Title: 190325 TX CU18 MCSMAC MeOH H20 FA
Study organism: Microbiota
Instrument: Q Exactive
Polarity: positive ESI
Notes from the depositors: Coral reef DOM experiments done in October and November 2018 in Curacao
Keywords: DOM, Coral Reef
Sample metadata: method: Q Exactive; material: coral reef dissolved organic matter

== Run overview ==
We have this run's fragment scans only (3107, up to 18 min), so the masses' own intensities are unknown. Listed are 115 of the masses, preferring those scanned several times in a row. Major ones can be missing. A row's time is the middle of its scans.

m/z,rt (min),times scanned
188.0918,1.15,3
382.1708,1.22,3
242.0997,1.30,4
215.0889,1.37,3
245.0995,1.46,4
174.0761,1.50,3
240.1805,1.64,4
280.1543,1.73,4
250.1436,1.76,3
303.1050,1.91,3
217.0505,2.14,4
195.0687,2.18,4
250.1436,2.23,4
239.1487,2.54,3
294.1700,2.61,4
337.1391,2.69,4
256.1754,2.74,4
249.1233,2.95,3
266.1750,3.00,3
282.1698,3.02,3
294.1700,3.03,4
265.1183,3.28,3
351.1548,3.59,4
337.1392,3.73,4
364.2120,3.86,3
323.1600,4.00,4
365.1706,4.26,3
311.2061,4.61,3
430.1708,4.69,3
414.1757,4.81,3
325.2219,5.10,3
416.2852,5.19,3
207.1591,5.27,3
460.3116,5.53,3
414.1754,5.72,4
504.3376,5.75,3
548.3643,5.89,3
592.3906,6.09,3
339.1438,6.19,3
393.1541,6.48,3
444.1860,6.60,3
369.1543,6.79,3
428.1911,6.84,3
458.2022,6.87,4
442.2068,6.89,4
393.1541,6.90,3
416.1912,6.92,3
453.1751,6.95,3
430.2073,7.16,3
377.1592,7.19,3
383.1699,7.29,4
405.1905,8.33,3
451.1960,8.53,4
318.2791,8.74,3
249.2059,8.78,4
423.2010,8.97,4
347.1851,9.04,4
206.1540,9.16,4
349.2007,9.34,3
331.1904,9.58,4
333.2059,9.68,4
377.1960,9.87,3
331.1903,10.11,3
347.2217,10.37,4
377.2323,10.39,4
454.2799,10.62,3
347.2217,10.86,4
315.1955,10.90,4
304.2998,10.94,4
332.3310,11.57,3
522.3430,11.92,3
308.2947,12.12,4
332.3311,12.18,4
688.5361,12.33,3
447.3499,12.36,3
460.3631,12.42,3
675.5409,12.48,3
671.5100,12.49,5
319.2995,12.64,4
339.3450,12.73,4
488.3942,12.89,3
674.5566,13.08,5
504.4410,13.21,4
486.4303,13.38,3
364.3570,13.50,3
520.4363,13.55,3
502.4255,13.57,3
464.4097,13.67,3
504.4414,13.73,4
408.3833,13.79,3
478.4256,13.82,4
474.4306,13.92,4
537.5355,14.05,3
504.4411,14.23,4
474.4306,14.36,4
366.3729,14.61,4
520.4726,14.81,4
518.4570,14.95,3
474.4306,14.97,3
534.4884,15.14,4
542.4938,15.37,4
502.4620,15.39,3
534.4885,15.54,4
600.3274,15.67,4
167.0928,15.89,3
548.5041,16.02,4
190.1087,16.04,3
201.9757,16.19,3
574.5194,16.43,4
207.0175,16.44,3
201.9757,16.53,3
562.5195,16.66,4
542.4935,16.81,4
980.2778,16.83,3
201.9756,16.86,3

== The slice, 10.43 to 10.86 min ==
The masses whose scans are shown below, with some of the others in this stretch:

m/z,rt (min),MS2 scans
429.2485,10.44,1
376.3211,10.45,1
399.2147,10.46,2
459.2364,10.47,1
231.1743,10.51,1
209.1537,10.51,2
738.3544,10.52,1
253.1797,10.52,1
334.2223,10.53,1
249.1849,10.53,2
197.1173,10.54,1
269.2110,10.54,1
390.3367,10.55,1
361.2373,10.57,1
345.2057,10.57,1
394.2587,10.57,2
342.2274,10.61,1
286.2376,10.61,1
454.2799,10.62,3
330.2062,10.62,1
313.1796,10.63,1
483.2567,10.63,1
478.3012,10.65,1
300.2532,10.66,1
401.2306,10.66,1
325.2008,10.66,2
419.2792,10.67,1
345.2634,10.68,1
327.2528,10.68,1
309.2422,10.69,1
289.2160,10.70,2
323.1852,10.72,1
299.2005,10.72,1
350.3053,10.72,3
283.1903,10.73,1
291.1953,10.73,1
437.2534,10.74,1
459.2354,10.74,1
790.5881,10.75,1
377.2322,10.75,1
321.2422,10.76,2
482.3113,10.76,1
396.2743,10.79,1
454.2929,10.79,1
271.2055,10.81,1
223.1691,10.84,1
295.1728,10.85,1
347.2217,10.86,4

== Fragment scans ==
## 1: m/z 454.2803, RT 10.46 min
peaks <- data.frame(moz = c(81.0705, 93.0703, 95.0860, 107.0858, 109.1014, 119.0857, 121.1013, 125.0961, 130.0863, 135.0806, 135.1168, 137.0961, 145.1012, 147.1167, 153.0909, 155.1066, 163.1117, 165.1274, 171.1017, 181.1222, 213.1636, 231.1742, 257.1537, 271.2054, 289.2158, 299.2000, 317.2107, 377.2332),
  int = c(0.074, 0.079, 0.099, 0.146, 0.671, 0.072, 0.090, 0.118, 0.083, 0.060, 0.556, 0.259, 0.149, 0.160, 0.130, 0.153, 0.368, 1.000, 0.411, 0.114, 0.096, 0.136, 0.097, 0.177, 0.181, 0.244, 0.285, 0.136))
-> Ion C24H40NO7+, likely [M+NH4]+ of C24H36O7; structure open. Confidence 0.98.
Peaks:
377.2332: C22H33O5+ (C2H7NO2 lost)
271.2054: C19H27O+ (C5H13NO6 lost)
231.1742: C16H23O+
213.1636: C16H21+
181.1222: C11H17O2+
171.1017: C9H15O3+
165.1274: C11H17O+
163.1117: C11H15O+
155.1066: C9H15O2+
153.0909: C9H13O2+
147.1167: C11H15+
145.1012: C11H13+
137.0961: C9H13O+
135.1168: C10H15+
135.0806: C9H11O+
125.0961: C8H13O+
121.1013: C9H13+
119.0857: C9H11+
109.1014: C8H13+
107.0858: C8H11+
95.0860: C7H11+
93.0703: C7H9+
81.0705: C6H9+

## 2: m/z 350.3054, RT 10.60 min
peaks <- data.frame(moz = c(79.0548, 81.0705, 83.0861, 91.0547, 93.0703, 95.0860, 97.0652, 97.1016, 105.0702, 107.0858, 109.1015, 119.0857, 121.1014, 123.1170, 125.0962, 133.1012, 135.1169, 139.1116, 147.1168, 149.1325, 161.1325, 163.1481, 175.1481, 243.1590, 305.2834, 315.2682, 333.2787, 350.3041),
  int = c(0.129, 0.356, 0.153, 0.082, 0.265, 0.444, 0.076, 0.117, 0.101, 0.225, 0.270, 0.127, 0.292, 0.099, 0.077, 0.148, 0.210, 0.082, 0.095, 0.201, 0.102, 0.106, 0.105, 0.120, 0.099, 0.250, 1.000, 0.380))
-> The ion is C22H40NO2+. Confidence 1.00.
Peaks:
350.3041: C22H40NO2+ precursor
333.2787: C22H37O2+ (NH3 lost)
315.2682: C22H35O+ (H2O + NH3 lost)
175.1481: C13H19+ (C9H21NO2 lost)
163.1481: C12H19+ (C10H21NO2 lost)
161.1325: C12H17+ (C10H23NO2 lost)
149.1325: C11H17+
147.1168: C11H15+
139.1116: C9H15O+
135.1169: C10H15+
133.1012: C10H13+
125.0962: C8H13O+
123.1170: C9H15+
121.1014: C9H13+
119.0857: C9H11+
109.1015: C8H13+
107.0858: C8H11+
105.0702: C8H9+
97.1016: C7H13+
97.0652: C6H9O+
95.0860: C7H11+
93.0703: C7H9+
91.0547: C7H7+
83.0861: C6H11+
81.0705: C6H9+
79.0548: C6H7+

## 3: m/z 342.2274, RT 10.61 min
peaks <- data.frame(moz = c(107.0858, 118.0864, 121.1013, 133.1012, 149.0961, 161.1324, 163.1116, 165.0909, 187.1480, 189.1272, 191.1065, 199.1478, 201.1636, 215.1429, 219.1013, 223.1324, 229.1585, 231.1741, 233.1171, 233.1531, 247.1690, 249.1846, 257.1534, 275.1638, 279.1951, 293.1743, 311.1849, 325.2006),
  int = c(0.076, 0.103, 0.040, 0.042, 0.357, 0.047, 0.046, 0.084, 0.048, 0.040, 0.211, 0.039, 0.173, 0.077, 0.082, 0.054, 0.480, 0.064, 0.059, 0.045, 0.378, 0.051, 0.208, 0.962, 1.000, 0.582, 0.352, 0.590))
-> Ion C18H32NO5+, likely [M+NH4]+ of C18H28O5; structure open. Confidence 0.99.
Peaks:
279.1951: C17H27O3+ (CH5NO2 lost)
257.1534: C17H21O2+
249.1846: C16H25O2+ (C2H7NO3 lost)
247.1690: C16H23O2+
231.1741: C16H23O+
229.1585: C16H21O+
223.1324: C13H19O3+ (C5H13NO2 lost)
215.1429: C15H19O+
201.1636: C15H21+
187.1480: C14H19+
165.0909: C10H13O2+ (C8H19NO3 lost)
163.1116: C11H15O+ (C7H17NO4 lost)
161.1324: C12H17+ (C6H15NO5 lost)
149.0961: C10H13O+ (C8H19NO4 lost)
133.1012: C10H13+
107.0858: C8H11+

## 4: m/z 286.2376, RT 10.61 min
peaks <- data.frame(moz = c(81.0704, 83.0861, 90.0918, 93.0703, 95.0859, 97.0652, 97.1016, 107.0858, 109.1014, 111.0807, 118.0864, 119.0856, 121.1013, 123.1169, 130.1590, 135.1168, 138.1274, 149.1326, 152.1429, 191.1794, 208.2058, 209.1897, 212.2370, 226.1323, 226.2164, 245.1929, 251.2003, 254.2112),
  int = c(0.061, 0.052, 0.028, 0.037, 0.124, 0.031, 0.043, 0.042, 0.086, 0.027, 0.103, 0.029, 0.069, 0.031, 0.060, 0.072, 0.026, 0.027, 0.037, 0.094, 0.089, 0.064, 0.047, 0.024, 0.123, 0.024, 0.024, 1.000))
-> Ion C16H32NO3+, likely [M+H]+ of C16H31NO3; structure open. Confidence 0.97.
Peaks:
254.2112: C15H28NO2+ (CH4O lost)
226.2164: C14H28NO+ (C2H4O2 lost)
212.2370: C14H30N+ (C2H2O3 lost)
209.1897: C14H25O+ (C2H7NO2 lost)
208.2058: C14H26N+ (C2H6O3 lost)
191.1794: C14H23+
135.1168: C10H15+
130.1590: C8H20N+ (C8H12O3 lost)
121.1013: C9H13+
118.0864: C5H12NO2+ (C11H20O lost)
109.1014: C8H13+ (C8H19NO3 lost)
107.0858: C8H11+
97.1016: C7H13+ (C9H19NO3 lost)
95.0859: C7H11+ (C9H21NO3 lost)
83.0861: C6H11+
81.0704: C6H9+

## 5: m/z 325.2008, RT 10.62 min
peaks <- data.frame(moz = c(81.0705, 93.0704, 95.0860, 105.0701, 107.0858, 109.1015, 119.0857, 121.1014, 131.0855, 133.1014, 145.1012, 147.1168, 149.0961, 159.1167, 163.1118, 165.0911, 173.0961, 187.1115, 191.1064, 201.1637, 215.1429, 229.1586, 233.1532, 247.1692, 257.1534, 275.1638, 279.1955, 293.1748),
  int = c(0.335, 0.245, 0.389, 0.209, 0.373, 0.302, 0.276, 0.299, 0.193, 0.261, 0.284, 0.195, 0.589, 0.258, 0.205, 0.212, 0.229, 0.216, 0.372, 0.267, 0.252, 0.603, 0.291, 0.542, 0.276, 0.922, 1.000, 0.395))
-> Comes out with scan 3, and together they fit one molecule, C18H28O5, as [M+NH4]+ there and [M+H]+ here. That would make the ion C18H29O5+.
Peaks:
293.1748: C17H25O4+ (CH4O lost)
279.1955: C17H27O3+ (CH2O2 lost)
275.1638: C17H23O3+
257.1534: C17H21O2+
247.1692: C16H23O2+ (C2H6O3 lost)
233.1532: C15H21O2+ (C3H8O3 lost)
229.1586: C16H21O+
215.1429: C15H19O+
201.1637: C15H21+ (C3H8O5 lost)
191.1064: C12H15O2+ (C6H14O3 lost)
173.0961: C12H13O+
165.0911: C10H13O2+ (C8H16O3 lost)
163.1118: C11H15O+ (C7H14O4 lost)
159.1167: C12H15+ (C6H14O5 lost)
149.0961: C10H13O+ (C8H16O4 lost)
147.1168: C11H15+ (C7H14O5 lost)
145.1012: C11H13+ (C7H16O5 lost)
133.1014: C10H13+ (C8H16O5 lost)
131.0855: C10H11+ (C8H18O5 lost)
121.1014: C9H13+
119.0857: C9H11+
109.1015: C8H13+
107.0858: C8H11+
105.0701: C8H9+
95.0860: C7H11+
93.0704: C7H9+
81.0705: C6H9+

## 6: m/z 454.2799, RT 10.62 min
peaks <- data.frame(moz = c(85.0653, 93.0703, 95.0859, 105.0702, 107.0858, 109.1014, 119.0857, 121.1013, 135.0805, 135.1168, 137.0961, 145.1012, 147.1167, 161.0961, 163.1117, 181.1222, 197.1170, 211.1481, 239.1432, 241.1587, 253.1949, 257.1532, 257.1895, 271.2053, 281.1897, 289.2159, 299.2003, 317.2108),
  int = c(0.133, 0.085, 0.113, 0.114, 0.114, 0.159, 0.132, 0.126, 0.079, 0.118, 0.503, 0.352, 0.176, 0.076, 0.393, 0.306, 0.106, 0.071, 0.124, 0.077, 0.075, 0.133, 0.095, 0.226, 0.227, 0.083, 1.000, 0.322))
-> Ion C24H40NO7+, likely [M+NH4]+ of C24H36O7; structure open. Confidence 0.96.
Peaks:
289.2159: C19H29O2+ (C5H11NO5 lost)
271.2053: C19H27O+ (C5H13NO6 lost)
241.1587: C17H21O+
239.1432: C17H19O+
211.1481: C16H19+
197.1170: C11H17O3+
181.1222: C11H17O2+
163.1117: C11H15O+
161.0961: C11H13O+
147.1167: C11H15+
145.1012: C11H13+
137.0961: C9H13O+
135.1168: C10H15+
135.0805: C9H11O+
121.1013: C9H13+
119.0857: C9H11+
109.1014: C8H13+
107.0858: C8H11+
105.0702: C8H9+
95.0859: C7H11+
93.0703: C7H9+
85.0653: C5H9O+

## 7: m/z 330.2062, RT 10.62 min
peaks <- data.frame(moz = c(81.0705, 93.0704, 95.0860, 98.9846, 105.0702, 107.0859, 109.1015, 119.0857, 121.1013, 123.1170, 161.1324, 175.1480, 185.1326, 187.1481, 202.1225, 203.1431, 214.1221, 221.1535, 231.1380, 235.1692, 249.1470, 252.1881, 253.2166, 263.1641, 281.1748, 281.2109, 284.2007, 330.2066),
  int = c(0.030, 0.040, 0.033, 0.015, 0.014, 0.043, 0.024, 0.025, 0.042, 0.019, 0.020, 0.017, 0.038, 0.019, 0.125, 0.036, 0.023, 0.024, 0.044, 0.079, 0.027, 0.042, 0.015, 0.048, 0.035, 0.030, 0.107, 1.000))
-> Ion C20H28NO3+, likely [M+H]+ of C20H27NO3; structure open. Confidence 0.92.
Peaks:
330.2066: C20H28NO3+ precursor
284.2007: C19H26NO+ (CH2O2 lost)
263.1641: C16H23O3+ (C4H5N lost)
252.1881: C19H24+•
235.1692: C15H23O2+ (C5H5NO lost)
231.1380: C15H19O2+ (C5H9NO lost)
221.1535: C14H21O2+ (C6H7NO lost)
214.1221: C14H16NO+ (C6H12O2 lost)
203.1431: C14H19O+ (C6H9NO2 lost)
202.1225: C13H16NO+ (C7H12O2 lost)
187.1481: C14H19+ (C6H9NO3 lost)
185.1326: C14H17+ (C6H11NO3 lost)
175.1480: C13H19+ (C7H9NO3 lost)
161.1324: C12H17+ (C8H11NO3 lost)
123.1170: C9H15+
121.1013: C9H13+
119.0857: C9H11+
109.1015: C8H13+
107.0859: C8H11+
105.0702: C8H9+
95.0860: C7H11+
93.0704: C7H9+
81.0705: C6H9+
Chance of each structure for C20H27NO3 [M+H]+:
CC(C)c1ccc2c(c1)NC(=O)CC1C(C)(C(=O)O)CCCC21C (42%)
CC(C)c1ccc2c(c1)C(=NO)CC1C(C)(C(=O)O)CCCC21C (13%)
Trilostane, CC12CCC3C(CCC45OC4C(O)=C(C#N)CC35C)C1CCC2O (4%)
something else (41%)

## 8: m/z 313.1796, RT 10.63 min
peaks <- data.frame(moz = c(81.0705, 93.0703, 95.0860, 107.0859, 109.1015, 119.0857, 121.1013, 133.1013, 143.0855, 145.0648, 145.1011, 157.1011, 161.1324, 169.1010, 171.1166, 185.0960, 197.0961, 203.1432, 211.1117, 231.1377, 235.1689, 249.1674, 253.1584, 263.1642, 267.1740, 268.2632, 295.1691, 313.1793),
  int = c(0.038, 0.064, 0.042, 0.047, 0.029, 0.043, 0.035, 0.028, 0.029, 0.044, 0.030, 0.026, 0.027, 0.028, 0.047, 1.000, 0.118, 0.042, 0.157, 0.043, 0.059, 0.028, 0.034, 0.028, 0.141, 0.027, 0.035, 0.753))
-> The ion is C20H25O3+. Confidence 1.00.
Peaks:
313.1793: C20H25O3+ precursor
267.1740: C19H23O+ (CH2O2 lost)
231.1377: C15H19O2+ (C5H6O lost)
211.1117: C15H15O+ (C5H10O2 lost)
203.1432: C14H19O+ (C6H6O2 lost)
197.0961: C14H13O+ (C6H12O2 lost)
185.0960: C13H13O+ (C7H12O2 lost)
171.1166: C13H15+ (C7H10O3 lost)
145.0648: C10H9O+ (C10H16O2 lost)
119.0857: C9H11+ (C11H14O3 lost)
107.0859: C8H11+
95.0860: C7H11+
93.0703: C7H9+

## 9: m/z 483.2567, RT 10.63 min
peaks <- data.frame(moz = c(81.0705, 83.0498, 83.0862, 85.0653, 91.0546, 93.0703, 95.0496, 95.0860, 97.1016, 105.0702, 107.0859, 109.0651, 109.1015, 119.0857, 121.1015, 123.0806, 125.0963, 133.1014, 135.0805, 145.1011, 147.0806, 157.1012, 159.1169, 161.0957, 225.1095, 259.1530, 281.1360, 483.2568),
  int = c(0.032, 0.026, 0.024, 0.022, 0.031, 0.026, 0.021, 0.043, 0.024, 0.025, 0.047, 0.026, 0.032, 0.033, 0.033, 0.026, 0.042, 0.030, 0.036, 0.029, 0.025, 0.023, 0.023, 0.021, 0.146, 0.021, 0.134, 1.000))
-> Ion C23H40NaO9+, likely [M+Na]+ of C23H40O9; structure open. Confidence 0.96.
Peaks:
483.2568: C23H40NaO9+ precursor
281.1360: C13H22NaO5+
259.1530: C11H24NaO5+
225.1095: C10H18NaO4+
161.0957: C11H13O+
159.1169: C12H15+
157.1012: C12H13+
147.0806: C10H11O+
145.1011: C11H13+
135.0805: C9H11O+
133.1014: C10H13+
125.0963: C8H13O+
123.0806: C8H11O+
121.1015: C9H13+
119.0857: C9H11+
109.1015: C8H13+
109.0651: C7H9O+
107.0859: C8H11+
105.0702: C8H9+
97.1016: C7H13+
95.0860: C7H11+
95.0496: C6H7O+
93.0703: C7H9+
91.0546: C7H7+
85.0653: C5H9O+
83.0862: C6H11+
83.0498: C5H7O+
81.0705: C6H9+

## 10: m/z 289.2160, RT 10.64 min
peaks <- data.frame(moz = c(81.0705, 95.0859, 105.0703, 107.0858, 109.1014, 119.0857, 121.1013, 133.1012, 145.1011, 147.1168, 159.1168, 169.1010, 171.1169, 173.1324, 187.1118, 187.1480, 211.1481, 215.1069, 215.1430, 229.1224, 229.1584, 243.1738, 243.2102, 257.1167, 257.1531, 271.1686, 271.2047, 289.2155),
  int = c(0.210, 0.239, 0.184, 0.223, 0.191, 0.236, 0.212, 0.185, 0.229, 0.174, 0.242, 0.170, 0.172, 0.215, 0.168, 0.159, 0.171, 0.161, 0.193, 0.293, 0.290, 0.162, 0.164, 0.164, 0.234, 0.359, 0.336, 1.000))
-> The ion is C19H29O2+. Confidence 1.00.
Peaks:
289.2155: C19H29O2+ precursor
229.1584: C16H21O+ (C3H8O lost)
215.1430: C15H19O+ (C4H10O lost)
211.1481: C16H19+
187.1480: C14H19+ (C5H10O2 lost)
187.1118: C13H15O+ (C6H14O lost)
173.1324: C13H17+ (C6H12O2 lost)
171.1169: C13H15+ (C6H14O2 lost)
159.1168: C12H15+ (C7H14O2 lost)
147.1168: C11H15+ (C8H14O2 lost)
145.1011: C11H13+ (C8H16O2 lost)
133.1012: C10H13+ (C9H16O2 lost)
121.1013: C9H13+ (C10H16O2 lost)
119.0857: C9H11+ (C10H18O2 lost)
109.1014: C8H13+ (C11H16O2 lost)
107.0858: C8H11+ (C11H18O2 lost)
105.0703: C8H9+ (C11H20O2 lost)
95.0859: C7H11+ (C12H18O2 lost)
81.0705: C6H9+

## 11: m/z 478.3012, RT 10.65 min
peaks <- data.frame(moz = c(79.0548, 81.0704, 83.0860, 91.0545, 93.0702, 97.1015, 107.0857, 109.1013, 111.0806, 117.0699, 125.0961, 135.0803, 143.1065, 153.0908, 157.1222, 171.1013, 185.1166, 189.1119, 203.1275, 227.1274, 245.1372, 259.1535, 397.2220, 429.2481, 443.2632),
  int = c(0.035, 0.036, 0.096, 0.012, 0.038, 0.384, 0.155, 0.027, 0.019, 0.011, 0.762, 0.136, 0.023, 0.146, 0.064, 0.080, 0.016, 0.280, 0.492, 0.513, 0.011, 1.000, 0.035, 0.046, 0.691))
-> Elutes with scan 9, and together they fit one molecule, C23H40O9, as [M+Na]+ there and [M+NH4]+ here. The ion is then C23H44NO9+.
Peaks:
429.2481: C22H37O8+
227.1274: C12H19O4+
203.1275: C10H19O4+
189.1119: C9H17O4+
171.1013: C9H15O3+
157.1222: C9H17O2+
153.0908: C9H13O2+
135.0803: C9H11O+
125.0961: C8H13O+
107.0857: C8H11+
97.1015: C7H13+
83.0860: C6H11+

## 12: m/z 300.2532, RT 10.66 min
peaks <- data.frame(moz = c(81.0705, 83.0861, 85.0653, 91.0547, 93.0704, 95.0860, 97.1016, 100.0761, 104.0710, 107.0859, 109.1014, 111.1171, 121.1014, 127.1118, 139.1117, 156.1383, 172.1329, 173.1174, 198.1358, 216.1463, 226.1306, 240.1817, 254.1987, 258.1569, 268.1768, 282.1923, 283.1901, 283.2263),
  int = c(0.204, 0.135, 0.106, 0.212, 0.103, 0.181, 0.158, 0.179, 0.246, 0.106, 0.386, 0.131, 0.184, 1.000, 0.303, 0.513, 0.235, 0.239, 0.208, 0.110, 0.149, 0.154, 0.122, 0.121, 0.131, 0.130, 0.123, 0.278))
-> The ion is C17H34NO3+. Confidence 0.99.
Peaks:
173.1174: C9H17O3+ (C8H17N lost)
172.1329: C9H18NO2+ (C8H16O lost)
156.1383: C9H18NO+ (C8H16O2 lost)
139.1117: C9H15O+ (C8H19NO2 lost)
127.1118: C8H15O+ (C9H19NO2 lost)
121.1014: C9H13+
111.1171: C8H15+ (C9H19NO3 lost)
109.1014: C8H13+ (C9H21NO3 lost)
107.0859: C8H11+
104.0710: C4H10NO2+ (C13H24O lost)
100.0761: C5H10NO+
97.1016: C7H13+
95.0860: C7H11+
93.0704: C7H9+
91.0547: C7H7+
85.0653: C5H9O+
83.0861: C6H11+
81.0705: C6H9+

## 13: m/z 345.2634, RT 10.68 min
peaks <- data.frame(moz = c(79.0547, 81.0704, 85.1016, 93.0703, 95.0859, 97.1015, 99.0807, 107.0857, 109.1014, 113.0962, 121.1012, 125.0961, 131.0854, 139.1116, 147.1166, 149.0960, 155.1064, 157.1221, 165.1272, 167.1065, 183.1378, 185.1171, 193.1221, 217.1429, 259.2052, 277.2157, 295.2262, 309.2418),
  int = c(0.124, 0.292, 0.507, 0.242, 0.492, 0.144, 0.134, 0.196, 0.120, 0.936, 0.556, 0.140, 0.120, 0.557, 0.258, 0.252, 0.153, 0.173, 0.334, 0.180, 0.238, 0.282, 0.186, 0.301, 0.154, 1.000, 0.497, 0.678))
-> The ion is C19H37O5+. Confidence 0.98.
Peaks:
185.1171: C10H17O3+ (C9H20O2 lost)
183.1378: C11H19O2+ (C8H18O3 lost)
167.1065: C10H15O2+
165.1272: C11H17O+
157.1221: C9H17O2+ (C10H20O3 lost)
155.1064: C9H15O2+ (C10H22O3 lost)
149.0960: C10H13O+
147.1166: C11H15+
139.1116: C9H15O+
131.0854: C10H11+
125.0961: C8H13O+
121.1012: C9H13+
113.0962: C7H13O+
109.1014: C8H13+
107.0857: C8H11+
99.0807: C6H11O+
97.1015: C7H13+
95.0859: C7H11+
93.0703: C7H9+
85.1016: C6H13+
81.0704: C6H9+
79.0547: C6H7+

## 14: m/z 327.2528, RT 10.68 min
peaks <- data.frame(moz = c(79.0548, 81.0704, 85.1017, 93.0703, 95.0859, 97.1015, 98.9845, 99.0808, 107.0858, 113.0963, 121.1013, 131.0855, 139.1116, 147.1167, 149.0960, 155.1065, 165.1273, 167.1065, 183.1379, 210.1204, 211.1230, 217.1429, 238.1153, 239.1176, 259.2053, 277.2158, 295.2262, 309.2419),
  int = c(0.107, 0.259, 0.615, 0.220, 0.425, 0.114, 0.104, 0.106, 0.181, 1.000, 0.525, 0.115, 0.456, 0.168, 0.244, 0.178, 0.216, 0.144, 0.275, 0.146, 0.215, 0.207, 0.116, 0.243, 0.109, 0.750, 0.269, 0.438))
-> Ion C19H35O4+, likely [M+H]+ of C19H34O4; structure open. Confidence 0.95.
Peaks:
259.2053: C18H27O+
183.1379: C11H19O2+ (C8H16O2 lost)
167.1065: C10H15O2+ (C9H20O2 lost)
165.1273: C11H17O+ (C8H18O3 lost)
155.1065: C9H15O2+ (C10H20O2 lost)
149.0960: C10H13O+
147.1167: C11H15+
139.1116: C9H15O+ (C10H20O3 lost)
131.0855: C10H11+
121.1013: C9H13+
113.0963: C7H13O+
107.0858: C8H11+
99.0808: C6H11O+
97.1015: C7H13+
95.0859: C7H11+
93.0703: C7H9+
85.1017: C6H13+
81.0704: C6H9+
79.0548: C6H7+

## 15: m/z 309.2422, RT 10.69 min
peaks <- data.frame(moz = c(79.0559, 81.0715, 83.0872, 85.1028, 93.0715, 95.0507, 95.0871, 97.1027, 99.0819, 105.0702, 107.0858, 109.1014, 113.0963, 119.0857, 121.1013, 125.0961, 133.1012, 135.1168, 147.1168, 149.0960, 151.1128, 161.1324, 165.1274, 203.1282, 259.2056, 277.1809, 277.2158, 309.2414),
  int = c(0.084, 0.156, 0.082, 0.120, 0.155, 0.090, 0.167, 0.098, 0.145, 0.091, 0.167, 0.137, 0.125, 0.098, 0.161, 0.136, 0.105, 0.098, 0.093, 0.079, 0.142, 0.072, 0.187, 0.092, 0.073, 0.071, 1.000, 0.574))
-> Comes out with scan 14, and together they fit one molecule, C19H34O4, as [M+H]+ there and [M+H-H2O]+ here. So this ion is probably C19H33O3+.

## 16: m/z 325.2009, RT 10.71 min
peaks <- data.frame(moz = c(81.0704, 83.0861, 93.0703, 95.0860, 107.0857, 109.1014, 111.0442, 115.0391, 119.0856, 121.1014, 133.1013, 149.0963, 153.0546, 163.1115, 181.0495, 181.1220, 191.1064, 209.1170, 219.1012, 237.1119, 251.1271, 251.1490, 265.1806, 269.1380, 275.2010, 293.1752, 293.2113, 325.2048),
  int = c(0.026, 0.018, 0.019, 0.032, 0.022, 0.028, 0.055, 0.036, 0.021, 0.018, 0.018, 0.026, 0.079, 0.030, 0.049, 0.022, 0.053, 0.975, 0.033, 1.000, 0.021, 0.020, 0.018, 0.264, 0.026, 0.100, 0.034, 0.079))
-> Elutes with scan 3, and together they fit one molecule, C18H28O5, as [M+NH4]+ there and [M+H]+ here. So this ion is probably C18H29O5+.
Peaks:
325.2048: C18H29O5+ precursor
293.1752: C17H25O4+ (CH4O lost)
269.1380: C14H21O5+ (C4H8 lost)
237.1119: C13H17O4+ (C5H12O lost)
209.1170: C12H17O3+ (C6H12O2 lost)
191.1064: C12H15O2+ (C6H14O3 lost)
181.0495: C9H9O4+ (C9H20O lost)
153.0546: C8H9O3+ (C10H20O2 lost)
111.0442: C6H7O2+

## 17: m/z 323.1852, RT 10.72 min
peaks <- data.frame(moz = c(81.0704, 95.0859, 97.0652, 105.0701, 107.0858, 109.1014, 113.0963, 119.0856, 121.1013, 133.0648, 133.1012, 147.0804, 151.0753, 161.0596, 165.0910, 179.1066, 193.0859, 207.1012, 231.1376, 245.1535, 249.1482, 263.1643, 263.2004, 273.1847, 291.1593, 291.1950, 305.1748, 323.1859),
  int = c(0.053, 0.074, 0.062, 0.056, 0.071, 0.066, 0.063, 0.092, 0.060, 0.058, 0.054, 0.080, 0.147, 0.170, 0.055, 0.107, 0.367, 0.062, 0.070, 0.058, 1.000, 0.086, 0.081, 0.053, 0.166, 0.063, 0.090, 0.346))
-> Ion C18H27O5+, likely [M+H]+ of C18H26O5; structure open. Confidence 0.85.
Peaks:
323.1859: C18H27O5+ precursor
305.1748: C18H25O4+ (H2O lost)
291.1593: C17H23O4+ (CH4O lost)
263.1643: C16H23O3+ (C2H4O2 lost)
249.1482: C15H21O3+ (C3H6O2 lost)
245.1535: C16H21O2+ (C2H6O3 lost)
231.1376: C15H19O2+ (C3H8O3 lost)
207.1012: C12H15O3+ (C6H12O2 lost)
193.0859: C11H13O3+ (C7H14O2 lost)
179.1066: C11H15O2+ (C7H12O3 lost)
165.0910: C10H13O2+ (C8H14O3 lost)
161.0596: C10H9O2+ (C8H18O3 lost)
151.0753: C9H11O2+ (C9H16O3 lost)
147.0804: C10H11O+ (C8H16O4 lost)
133.1012: C10H13+ (C8H14O5 lost)
133.0648: C9H9O+ (C9H18O4 lost)
121.1013: C9H13+
119.0856: C9H11+
113.0963: C7H13O+
109.1014: C8H13+
107.0858: C8H11+
105.0701: C8H9+
97.0652: C6H9O+
95.0859: C7H11+
81.0704: C6H9+

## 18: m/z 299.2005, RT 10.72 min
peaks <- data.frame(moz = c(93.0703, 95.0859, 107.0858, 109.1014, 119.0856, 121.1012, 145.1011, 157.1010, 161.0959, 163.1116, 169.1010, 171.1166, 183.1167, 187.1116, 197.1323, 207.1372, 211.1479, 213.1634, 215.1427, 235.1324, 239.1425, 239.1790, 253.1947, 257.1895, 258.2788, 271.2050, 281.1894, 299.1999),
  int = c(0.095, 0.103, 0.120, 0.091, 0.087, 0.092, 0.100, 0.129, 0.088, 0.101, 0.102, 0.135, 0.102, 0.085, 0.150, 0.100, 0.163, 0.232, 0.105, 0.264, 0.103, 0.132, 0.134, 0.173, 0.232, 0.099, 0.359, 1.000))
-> The ion is C20H27O2+. Confidence 1.00.
Peaks:
299.1999: C20H27O2+ precursor
253.1947: C19H25+ (CH2O2 lost)
215.1427: C15H19O+ (C5H8O lost)
213.1634: C16H21+ (C4H6O2 lost)
211.1479: C16H19+ (C4H8O2 lost)
197.1323: C15H17+ (C5H10O2 lost)
187.1116: C13H15O+ (C7H12O lost)
183.1167: C14H15+ (C6H12O2 lost)
171.1166: C13H15+ (C7H12O2 lost)
169.1010: C13H13+ (C7H14O2 lost)
163.1116: C11H15O+ (C9H12O lost)
161.0959: C11H13O+ (C9H14O lost)
157.1010: C12H13+ (C8H14O2 lost)
145.1011: C11H13+ (C9H14O2 lost)
121.1012: C9H13+ (C11H14O2 lost)
119.0856: C9H11+ (C11H16O2 lost)
109.1014: C8H13+ (C12H14O2 lost)
107.0858: C8H11+ (C12H16O2 lost)
95.0859: C7H11+
93.0703: C7H9+

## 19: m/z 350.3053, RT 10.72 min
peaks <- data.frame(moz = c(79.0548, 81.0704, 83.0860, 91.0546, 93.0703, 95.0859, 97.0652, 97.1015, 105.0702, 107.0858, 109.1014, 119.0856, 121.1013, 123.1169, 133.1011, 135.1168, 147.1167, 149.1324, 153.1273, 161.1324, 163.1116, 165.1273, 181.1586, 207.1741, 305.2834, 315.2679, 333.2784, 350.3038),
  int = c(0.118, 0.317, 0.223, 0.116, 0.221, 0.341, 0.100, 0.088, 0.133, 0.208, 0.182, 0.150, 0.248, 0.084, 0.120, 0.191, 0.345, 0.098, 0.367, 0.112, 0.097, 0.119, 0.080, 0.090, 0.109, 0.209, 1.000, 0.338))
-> The ion is C22H40NO2+. Confidence 1.00.
Peaks:
350.3038: C22H40NO2+ precursor
207.1741: C14H23O+ (C8H17NO lost)
181.1586: C12H21O+ (C10H19NO lost)
165.1273: C11H17O+ (C11H23NO lost)
163.1116: C11H15O+ (C11H25NO lost)
161.1324: C12H17+ (C10H23NO2 lost)
153.1273: C10H17O+ (C12H23NO lost)
149.1324: C11H17+
147.1167: C11H15+
135.1168: C10H15+
133.1011: C10H13+
123.1169: C9H15+
121.1013: C9H13+
119.0856: C9H11+
109.1014: C8H13+
107.0858: C8H11+
105.0702: C8H9+
97.1015: C7H13+
97.0652: C6H9O+
95.0859: C7H11+
93.0703: C7H9+
91.0546: C7H7+
83.0860: C6H11+
81.0704: C6H9+
79.0548: C6H7+

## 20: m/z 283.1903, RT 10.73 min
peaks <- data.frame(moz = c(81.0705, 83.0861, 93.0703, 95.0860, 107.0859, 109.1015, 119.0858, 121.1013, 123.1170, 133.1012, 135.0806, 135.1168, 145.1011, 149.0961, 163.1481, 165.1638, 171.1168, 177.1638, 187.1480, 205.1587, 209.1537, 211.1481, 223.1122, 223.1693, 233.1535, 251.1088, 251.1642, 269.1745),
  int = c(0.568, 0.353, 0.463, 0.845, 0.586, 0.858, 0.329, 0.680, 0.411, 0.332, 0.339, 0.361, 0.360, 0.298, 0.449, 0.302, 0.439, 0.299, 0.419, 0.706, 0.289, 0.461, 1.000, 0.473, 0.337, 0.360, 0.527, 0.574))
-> Ion C16H27O4+, likely [M+H]+ of C16H26O4; structure open. Confidence 0.84.
Peaks:
269.1745: C15H25O4+ (CH2 lost)
251.1642: C15H23O3+ (CH4O lost)
233.1535: C15H21O2+
223.1693: C14H23O2+ (C2H4O2 lost)
211.1481: C16H19+
209.1537: C13H21O2+ (C3H6O2 lost)
205.1587: C14H21O+ (C2H6O3 lost)
187.1480: C14H19+
177.1638: C13H21+ (C3H6O4 lost)
171.1168: C13H15+
165.1638: C12H21+ (C4H6O4 lost)
163.1481: C12H19+ (C4H8O4 lost)
149.0961: C10H13O+ (C6H14O3 lost)
145.1011: C11H13+
135.1168: C10H15+ (C6H12O4 lost)
135.0806: C9H11O+ (C7H16O3 lost)
133.1012: C10H13+ (C6H14O4 lost)
123.1170: C9H15+ (C7H12O4 lost)
121.1013: C9H13+ (C7H14O4 lost)
119.0858: C9H11+ (C7H16O4 lost)
109.1015: C8H13+ (C8H14O4 lost)
107.0859: C8H11+ (C8H16O4 lost)
95.0860: C7H11+ (C9H16O4 lost)
93.0703: C7H9+ (C9H18O4 lost)
83.0861: C6H11+
81.0705: C6H9+

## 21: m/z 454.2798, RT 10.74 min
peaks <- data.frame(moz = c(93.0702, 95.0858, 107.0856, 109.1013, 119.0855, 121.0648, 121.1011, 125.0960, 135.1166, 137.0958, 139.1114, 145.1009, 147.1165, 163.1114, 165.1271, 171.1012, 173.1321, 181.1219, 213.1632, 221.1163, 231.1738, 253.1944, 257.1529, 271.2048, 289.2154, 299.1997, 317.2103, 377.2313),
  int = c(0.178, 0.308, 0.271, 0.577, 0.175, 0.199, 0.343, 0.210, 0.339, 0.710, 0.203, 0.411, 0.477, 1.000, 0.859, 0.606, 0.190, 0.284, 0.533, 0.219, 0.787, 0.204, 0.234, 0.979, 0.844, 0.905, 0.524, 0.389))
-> Ion C24H40NO7+, likely [M+NH4]+ of C24H36O7; structure open. Confidence 0.99.
Peaks:
181.1219: C11H17O2+
173.1321: C13H17+
171.1012: C9H15O3+
165.1271: C11H17O+
163.1114: C11H15O+
147.1165: C11H15+
145.1009: C11H13+
139.1114: C9H15O+
137.0958: C9H13O+
135.1166: C10H15+
125.0960: C8H13O+
121.1011: C9H13+
121.0648: C8H9O+
119.0855: C9H11+
109.1013: C8H13+
107.0856: C8H11+
95.0858: C7H11+
93.0702: C7H9+

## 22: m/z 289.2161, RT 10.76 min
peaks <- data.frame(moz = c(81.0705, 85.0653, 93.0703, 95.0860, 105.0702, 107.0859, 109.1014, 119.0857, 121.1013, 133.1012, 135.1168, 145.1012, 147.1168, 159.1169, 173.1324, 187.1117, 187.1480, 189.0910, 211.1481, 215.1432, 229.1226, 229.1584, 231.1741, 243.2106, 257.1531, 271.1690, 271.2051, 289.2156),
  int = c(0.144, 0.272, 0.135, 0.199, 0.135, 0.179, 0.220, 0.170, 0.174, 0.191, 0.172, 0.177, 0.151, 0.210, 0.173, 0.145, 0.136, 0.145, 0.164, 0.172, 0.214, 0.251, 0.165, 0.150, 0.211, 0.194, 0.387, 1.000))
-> The ion is C19H29O2+. Confidence 1.00.
Peaks:
289.2156: C19H29O2+ precursor
243.2106: C18H27+ (CH2O2 lost)
231.1741: C16H23O+ (C3H6O lost)
229.1584: C16H21O+ (C3H8O lost)
215.1432: C15H19O+ (C4H10O lost)
211.1481: C16H19+
189.0910: C12H13O2+ (C7H16 lost)
187.1480: C14H19+ (C5H10O2 lost)
187.1117: C13H15O+ (C6H14O lost)
173.1324: C13H17+ (C6H12O2 lost)
159.1169: C12H15+ (C7H14O2 lost)
147.1168: C11H15+ (C8H14O2 lost)
145.1012: C11H13+ (C8H16O2 lost)
135.1168: C10H15+ (C9H14O2 lost)
133.1012: C10H13+ (C9H16O2 lost)
121.1013: C9H13+ (C10H16O2 lost)
119.0857: C9H11+ (C10H18O2 lost)
109.1014: C8H13+ (C11H16O2 lost)
107.0859: C8H11+ (C11H18O2 lost)
105.0702: C8H9+ (C11H20O2 lost)
95.0860: C7H11+ (C12H18O2 lost)
93.0703: C7H9+ (C12H20O2 lost)
85.0653: C5H9O+
81.0705: C6H9+

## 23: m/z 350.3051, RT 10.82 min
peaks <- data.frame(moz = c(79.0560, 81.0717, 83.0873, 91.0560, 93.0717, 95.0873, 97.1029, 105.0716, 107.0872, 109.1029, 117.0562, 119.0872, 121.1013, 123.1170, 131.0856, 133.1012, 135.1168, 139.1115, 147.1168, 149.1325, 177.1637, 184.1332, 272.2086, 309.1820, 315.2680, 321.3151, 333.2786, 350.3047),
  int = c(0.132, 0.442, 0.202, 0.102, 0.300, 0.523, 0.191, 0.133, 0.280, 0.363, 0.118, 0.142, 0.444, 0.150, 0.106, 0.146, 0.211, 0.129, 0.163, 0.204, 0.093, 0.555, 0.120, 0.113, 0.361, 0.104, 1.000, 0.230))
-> The ion is C22H40NO2+. Confidence 1.00.
Peaks:
350.3047: C22H40NO2+ precursor
333.2786: C22H37O2+ (NH3 lost)
315.2680: C22H35O+ (H2O + NH3 lost)
184.1332: C10H18NO2+ (C12H22 lost)
177.1637: C13H21+ (C9H19NO2 lost)
149.1325: C11H17+
147.1168: C11H15+
139.1115: C9H15O+
135.1168: C10H15+
133.1012: C10H13+
131.0856: C10H11+
123.1170: C9H15+
121.1013: C9H13+

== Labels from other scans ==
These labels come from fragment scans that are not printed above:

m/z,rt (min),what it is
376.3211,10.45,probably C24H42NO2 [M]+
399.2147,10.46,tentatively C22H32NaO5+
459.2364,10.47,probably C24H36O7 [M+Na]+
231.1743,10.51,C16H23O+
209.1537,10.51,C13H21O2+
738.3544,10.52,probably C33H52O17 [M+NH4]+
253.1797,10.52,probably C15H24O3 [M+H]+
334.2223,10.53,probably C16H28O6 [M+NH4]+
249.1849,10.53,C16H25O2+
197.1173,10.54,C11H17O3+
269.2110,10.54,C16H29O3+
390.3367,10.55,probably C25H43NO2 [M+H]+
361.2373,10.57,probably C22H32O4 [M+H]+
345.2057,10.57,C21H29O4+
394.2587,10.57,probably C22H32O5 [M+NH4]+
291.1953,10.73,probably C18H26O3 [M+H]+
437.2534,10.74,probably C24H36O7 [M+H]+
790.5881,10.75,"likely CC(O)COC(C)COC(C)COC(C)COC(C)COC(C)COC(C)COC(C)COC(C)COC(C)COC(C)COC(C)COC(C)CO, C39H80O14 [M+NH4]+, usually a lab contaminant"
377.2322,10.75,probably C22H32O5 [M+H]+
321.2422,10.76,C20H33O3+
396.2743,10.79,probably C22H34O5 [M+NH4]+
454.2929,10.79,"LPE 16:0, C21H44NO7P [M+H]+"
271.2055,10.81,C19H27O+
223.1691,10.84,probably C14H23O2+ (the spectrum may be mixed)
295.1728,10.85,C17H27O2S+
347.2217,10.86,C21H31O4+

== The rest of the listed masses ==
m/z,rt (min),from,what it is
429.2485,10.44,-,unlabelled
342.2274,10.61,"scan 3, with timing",probably [M+NH4]+ of the molecule that gives 325.2008 (C18H28O5)
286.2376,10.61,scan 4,probably C16H31NO3 [M+H]+
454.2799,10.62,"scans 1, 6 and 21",probably C24H36O7 [M+NH4]+
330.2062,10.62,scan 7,probably C20H27NO3 [M+H]+
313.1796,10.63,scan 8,C20H25O3+
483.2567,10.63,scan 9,probably C23H40O9 [M+Na]+
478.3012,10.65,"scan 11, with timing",probably [M+NH4]+ of the molecule that gives 483.2567 (C23H40O9)
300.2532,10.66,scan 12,C17H34NO3+
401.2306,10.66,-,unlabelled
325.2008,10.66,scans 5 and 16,probably C18H28O5 [M+H]+
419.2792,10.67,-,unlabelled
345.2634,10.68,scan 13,C19H37O5+
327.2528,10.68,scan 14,probably C19H34O4 [M+H]+
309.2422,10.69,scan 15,probably C19H33O3+
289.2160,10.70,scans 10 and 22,C19H29O2+
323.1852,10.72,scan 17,probably C18H26O5 [M+H]+
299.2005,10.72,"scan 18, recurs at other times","C20H27O2+ (perhaps background, or a peak's tail)"
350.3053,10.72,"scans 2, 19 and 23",C22H40NO2+
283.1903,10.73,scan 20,probably C16H26O4 [M+H]+
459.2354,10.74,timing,probably [M+Na]+ of the molecule that gives 437.2534 (C24H36O7)
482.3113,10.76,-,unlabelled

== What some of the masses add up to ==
- At 10.63 min, 2 masses probably come from one molecule, C23H40O9: 483.2567 [M+Na]+ and 478.3012 [M+NH4]+.
- At 10.66 min, 2 masses probably come from one molecule, C18H28O5: 325.2008 [M+H]+ and 342.2274 [M+NH4]+.
- At 10.74 min, 2 masses probably come from one molecule, C24H36O7: 437.2534 [M+H]+ and 459.2354 [M+Na]+.